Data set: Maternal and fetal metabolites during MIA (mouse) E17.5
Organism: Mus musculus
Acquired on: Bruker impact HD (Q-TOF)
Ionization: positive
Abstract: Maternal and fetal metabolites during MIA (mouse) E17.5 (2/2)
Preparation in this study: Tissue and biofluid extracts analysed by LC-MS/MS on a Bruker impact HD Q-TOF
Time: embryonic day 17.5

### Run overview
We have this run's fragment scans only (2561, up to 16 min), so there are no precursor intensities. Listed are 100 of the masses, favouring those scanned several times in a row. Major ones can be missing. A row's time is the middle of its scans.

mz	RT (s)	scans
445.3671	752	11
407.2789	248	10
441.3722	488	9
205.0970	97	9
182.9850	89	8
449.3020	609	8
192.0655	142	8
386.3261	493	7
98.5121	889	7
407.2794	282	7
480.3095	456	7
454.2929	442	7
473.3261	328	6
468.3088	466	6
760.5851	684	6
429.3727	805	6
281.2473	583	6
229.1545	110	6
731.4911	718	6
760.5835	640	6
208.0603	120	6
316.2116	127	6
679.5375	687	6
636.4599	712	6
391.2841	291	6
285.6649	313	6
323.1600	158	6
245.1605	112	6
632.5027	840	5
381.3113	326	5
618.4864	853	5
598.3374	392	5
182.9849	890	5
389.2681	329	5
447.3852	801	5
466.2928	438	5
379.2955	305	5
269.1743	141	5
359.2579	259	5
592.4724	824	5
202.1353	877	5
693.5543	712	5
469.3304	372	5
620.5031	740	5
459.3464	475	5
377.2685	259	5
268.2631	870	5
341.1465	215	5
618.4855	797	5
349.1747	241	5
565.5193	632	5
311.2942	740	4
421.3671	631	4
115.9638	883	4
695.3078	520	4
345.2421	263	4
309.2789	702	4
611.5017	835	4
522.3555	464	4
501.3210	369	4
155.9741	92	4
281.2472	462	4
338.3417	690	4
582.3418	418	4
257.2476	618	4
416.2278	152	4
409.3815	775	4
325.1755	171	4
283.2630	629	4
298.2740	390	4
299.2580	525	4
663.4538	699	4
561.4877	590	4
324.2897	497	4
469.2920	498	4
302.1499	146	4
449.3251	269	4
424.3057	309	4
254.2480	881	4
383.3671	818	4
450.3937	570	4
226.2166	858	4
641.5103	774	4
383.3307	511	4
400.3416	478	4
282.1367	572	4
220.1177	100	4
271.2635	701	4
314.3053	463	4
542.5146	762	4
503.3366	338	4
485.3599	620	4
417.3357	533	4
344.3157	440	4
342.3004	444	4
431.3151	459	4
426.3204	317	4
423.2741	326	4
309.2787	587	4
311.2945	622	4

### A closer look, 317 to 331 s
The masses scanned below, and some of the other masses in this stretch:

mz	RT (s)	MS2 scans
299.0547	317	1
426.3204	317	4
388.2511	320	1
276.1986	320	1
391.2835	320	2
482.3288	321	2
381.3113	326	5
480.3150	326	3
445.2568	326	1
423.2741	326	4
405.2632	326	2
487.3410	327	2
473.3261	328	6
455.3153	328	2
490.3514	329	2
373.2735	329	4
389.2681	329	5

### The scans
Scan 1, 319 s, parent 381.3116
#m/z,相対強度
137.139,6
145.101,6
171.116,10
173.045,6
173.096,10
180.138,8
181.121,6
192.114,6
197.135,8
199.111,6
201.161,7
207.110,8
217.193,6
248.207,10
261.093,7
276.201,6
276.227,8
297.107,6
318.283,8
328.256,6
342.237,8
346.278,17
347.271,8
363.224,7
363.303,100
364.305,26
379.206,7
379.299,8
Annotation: Tentative composition C22H41N2O3+. This scan alone may not settle the call.

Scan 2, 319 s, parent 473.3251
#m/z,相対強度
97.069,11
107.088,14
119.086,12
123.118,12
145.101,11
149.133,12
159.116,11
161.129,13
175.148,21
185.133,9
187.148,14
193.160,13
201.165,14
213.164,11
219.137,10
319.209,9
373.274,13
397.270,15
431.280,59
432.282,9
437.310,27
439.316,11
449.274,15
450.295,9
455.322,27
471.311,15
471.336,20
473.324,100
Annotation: Tentative composition C29H45O5+.

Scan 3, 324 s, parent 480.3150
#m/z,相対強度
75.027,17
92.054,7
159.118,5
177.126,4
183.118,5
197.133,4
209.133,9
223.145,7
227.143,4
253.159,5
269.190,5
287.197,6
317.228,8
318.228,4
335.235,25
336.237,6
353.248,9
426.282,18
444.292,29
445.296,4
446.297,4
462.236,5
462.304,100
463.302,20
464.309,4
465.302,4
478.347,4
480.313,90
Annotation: Tentative composition C27H46NO4S+. This scan alone may not settle the call.
Candidates for C27H45NO4S [M+H]+, with the chance of each:
- CSCCNC(=O)CCC(C)C1CCC2C3C(=O)CC4CC(O)CCC4(C)C3CC(O)C12C, p=12%
- other, p=88%
Annotated peaks:
- 75.027: C3H7S+
- 159.118: C12H15+
- 253.159: C18H21O+
- 269.190: C19H25O+
- 353.248: C24H33O2+
- 426.282: C27H40NOS+ (3 H2O lost)
- 444.292: C27H42NO2S+ (2 H2O lost)
- 462.304: C27H44NO3S+ (H2O lost)
- 480.313: C27H46NO4S+ (precursor)

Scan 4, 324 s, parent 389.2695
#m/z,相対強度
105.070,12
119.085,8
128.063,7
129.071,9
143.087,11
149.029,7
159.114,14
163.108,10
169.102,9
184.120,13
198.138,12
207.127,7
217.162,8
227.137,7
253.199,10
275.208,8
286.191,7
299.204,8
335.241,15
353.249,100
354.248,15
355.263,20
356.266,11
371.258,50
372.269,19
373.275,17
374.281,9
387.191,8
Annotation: Tentative composition C24H37O4+.

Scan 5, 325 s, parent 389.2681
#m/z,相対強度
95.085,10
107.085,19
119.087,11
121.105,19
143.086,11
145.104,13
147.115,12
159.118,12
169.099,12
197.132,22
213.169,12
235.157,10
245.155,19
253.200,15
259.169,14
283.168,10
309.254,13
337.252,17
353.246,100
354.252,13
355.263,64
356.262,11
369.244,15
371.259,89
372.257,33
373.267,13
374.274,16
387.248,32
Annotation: Composition C24H37O4+; not identified further. This scan alone may not settle the call.

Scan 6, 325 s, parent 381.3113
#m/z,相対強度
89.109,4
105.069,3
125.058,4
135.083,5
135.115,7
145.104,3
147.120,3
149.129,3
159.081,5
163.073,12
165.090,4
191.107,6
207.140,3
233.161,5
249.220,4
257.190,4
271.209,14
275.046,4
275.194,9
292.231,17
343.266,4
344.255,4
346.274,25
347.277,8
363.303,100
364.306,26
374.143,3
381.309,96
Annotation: Tentative composition C22H41N2O3+. This scan alone may not settle the call.

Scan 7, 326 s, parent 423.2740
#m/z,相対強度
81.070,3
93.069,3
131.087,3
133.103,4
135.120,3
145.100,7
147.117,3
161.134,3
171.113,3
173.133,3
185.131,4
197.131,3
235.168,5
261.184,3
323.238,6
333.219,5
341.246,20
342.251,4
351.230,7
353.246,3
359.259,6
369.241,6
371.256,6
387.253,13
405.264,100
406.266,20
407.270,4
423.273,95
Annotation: C24H39O6+; most likely C24H38O6 as [M+H]+. No structure assigned.
Annotated peaks:
- 145.100: C11H13+
- 359.259: C23H35O3+ (CH2O2 + H2O lost)
- 369.241: C24H33O3+ (3 H2O lost)
- 387.253: C24H35O4+ (2 H2O lost)
- 405.264: C24H37O5+ (H2O lost)
- 423.273: C24H39O6+ (precursor)

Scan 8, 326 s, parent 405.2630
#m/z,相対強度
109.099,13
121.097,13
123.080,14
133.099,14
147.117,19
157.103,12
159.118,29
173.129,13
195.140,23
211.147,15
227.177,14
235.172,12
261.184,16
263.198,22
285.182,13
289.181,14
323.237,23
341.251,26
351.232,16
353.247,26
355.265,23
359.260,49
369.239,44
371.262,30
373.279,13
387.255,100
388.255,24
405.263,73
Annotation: Comes out with scan 7, and together they fit one molecule, C24H38O6, as [M+H]+ there and [M+H-H2O]+ here. The ion is then C24H37O5+.

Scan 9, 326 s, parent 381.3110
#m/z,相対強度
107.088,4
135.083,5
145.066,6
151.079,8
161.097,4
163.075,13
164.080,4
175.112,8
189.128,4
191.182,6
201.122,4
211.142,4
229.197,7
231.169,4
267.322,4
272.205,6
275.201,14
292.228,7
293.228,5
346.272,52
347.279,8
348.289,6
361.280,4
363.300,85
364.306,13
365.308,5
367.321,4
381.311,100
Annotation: Tentative composition C22H41N2O3+.
Annotated peaks:
- 145.066: C10H9O+
- 163.075: C10H11O2+
- 175.112: C12H15O+
- 189.128: C13H17O+
- 363.300: C22H39N2O2+ (H2O lost)
- 381.311: C22H41N2O3+ (precursor)

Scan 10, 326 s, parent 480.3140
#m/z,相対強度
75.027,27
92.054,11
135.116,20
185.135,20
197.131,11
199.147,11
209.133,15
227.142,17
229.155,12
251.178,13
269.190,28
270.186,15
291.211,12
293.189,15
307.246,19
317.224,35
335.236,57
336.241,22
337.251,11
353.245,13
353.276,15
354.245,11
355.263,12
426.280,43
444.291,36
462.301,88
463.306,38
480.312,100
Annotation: Composition C27H46NO4S+; not identified further.

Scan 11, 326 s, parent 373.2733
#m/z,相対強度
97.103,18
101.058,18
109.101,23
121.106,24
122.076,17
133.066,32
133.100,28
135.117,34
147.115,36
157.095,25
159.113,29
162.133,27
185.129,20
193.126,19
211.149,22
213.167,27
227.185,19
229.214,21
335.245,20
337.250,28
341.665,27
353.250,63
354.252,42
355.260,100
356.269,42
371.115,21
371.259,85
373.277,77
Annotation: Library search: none. No confident formula. Small ions: 159.113 C7H15N2O2+, 135.117 C10H15+, 109.101 C8H13+.

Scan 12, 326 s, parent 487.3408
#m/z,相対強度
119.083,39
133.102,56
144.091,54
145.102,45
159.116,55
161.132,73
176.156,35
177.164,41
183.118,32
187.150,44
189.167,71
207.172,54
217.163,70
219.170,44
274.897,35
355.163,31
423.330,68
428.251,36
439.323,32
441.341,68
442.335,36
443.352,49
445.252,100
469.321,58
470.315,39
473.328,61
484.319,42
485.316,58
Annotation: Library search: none. No confident formula. Losses from the precursor: NH3 to 470.315, CO2 to 443.352. Small ions: 161.132 C12H17+.

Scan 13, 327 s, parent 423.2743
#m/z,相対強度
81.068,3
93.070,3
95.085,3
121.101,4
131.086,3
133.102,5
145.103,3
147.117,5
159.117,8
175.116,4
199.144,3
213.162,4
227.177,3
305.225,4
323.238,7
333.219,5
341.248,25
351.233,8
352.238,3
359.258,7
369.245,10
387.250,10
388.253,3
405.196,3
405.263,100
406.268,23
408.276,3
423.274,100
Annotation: C24H39O6+; most likely C24H38O6 as [M+H]+. No structure assigned.
Annotated peaks:
- 147.117: C11H15+
- 159.117: C12H15+
- 305.225: C23H29+
- 323.238: C23H31O+
- 341.248: C23H33O2+
- 351.233: C24H31O2+
- 359.258: C23H35O3+ (CH2O2 + H2O lost)
- 405.263: C24H37O5+ (H2O lost)
- 423.274: C24H39O6+ (precursor)

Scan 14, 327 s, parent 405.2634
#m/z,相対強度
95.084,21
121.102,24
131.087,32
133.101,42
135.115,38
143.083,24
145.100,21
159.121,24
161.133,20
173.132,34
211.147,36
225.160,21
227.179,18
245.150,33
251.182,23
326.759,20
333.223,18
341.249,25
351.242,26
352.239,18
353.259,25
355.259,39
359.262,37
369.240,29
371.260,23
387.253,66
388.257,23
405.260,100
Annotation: Elutes with scan 7, and together they fit one molecule, C24H38O6, as [M+H]+ there and [M+H-H2O]+ here. Without that clue: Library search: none. No confident formula. Losses from the precursor: H2O to 387.253. Small ions: 173.132 C13H17+, 145.100 C11H13+, 133.101 C10H13+.

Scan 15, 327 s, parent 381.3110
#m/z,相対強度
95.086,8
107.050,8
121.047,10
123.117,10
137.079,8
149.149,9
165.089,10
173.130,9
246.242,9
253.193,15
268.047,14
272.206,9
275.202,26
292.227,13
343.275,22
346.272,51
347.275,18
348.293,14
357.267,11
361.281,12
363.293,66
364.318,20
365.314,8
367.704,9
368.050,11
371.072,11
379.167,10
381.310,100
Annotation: Tentative composition C22H41N2O3+. This scan alone may not settle the call.

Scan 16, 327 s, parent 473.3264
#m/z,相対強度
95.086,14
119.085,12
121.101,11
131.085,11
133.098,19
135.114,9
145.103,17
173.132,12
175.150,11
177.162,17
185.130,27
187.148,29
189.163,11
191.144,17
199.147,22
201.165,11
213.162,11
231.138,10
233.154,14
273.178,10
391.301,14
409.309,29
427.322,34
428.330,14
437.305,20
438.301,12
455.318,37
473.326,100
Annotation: C29H45O5+; most likely C29H44O5 as [M+H]+. No structure assigned.

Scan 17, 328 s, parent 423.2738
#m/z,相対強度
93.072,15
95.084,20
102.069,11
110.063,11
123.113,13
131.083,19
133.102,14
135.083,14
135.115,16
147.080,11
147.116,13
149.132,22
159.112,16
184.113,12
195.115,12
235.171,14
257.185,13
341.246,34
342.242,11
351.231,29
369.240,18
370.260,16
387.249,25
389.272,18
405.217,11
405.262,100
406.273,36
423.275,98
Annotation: Composition C24H39O6+; not identified further.

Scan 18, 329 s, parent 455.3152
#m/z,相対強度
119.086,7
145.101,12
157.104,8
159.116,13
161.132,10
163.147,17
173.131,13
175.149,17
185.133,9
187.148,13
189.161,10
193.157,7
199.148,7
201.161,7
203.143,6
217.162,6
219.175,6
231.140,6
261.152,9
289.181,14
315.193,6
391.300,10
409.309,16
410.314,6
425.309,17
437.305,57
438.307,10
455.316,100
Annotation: Appears at about the same time as scan 16, and the two masses fit one molecule, C29H44O5, as [M+H]+ there and [M+H-H2O]+ here. The ion is then C29H43O4+.
Annotated peaks:
- 119.086: C9H11+
- 145.101: C11H13+
- 159.116: C12H15+
- 161.132: C12H17+
- 163.147: C12H19+
- 185.133: C14H17+
- 187.148: C14H19+
- 199.148: C15H19+
- 203.143: C14H19O+
- 219.175: C15H23O+
- 289.181: C18H25O3+
- 391.300: C28H39O+ (CH2O2 + H2O lost)
- 409.309: C28H41O2+ (CH2O2 lost)
- 437.305: C29H41O3+ (H2O lost)
- 455.316: C29H43O4+ (precursor)

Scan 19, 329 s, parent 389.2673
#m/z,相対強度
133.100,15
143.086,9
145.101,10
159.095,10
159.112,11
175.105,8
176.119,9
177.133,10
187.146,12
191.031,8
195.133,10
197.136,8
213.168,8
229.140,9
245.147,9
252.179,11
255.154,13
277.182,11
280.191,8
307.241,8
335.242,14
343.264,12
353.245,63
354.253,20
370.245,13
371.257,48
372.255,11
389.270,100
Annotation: Tentative composition C24H37O4+.

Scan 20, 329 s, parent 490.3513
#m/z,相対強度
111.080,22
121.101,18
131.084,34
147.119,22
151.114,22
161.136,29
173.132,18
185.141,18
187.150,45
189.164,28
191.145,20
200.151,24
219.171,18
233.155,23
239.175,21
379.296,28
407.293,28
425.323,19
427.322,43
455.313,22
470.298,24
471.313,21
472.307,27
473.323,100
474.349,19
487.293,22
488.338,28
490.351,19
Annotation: Elutes with scan 16, and together they fit one molecule, C29H44O5, as [M+H]+ there and [M+NH4]+ here. So this ion is probably C29H48NO5+.

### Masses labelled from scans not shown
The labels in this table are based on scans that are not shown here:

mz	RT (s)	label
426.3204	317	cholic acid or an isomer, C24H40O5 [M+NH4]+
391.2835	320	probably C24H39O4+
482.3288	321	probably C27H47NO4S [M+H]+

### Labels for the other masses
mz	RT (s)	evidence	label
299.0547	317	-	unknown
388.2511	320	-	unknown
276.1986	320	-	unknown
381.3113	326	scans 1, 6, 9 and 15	tentatively C22H41N2O3+
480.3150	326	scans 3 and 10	tentatively C27H46NO4S+
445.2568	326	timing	probably [M+Na]+ of the molecule that gives 423.2741 (C24H38O6)
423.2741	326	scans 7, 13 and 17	probably C24H38O6 [M+H]+
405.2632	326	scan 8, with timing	probably [M+H-H2O]+ of the molecule that gives 423.2741 (C24H38O6)
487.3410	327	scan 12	unknown
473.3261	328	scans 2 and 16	probably C29H44O5 [M+H]+
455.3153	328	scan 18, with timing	probably [M+H-H2O]+ of the molecule that gives 473.3261 (C29H44O5)
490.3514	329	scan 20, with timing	probably [M+NH4]+ of the molecule that gives 473.3261 (C29H44O5)
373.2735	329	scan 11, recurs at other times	unknown (perhaps background, or a peak's tail)
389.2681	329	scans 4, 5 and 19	tentatively C24H37O4+

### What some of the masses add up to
- At 326 s, 3 masses probably come from one molecule, C24H38O6: 423.2741 [M+H]+, 445.2568 [M+Na]+ and 405.2632 [M+H-H2O]+.
- At 328 s, 3 masses probably come from one molecule, C29H44O5: 473.3261 [M+H]+, 490.3514 [M+NH4]+ and 455.3153 [M+H-H2O]+.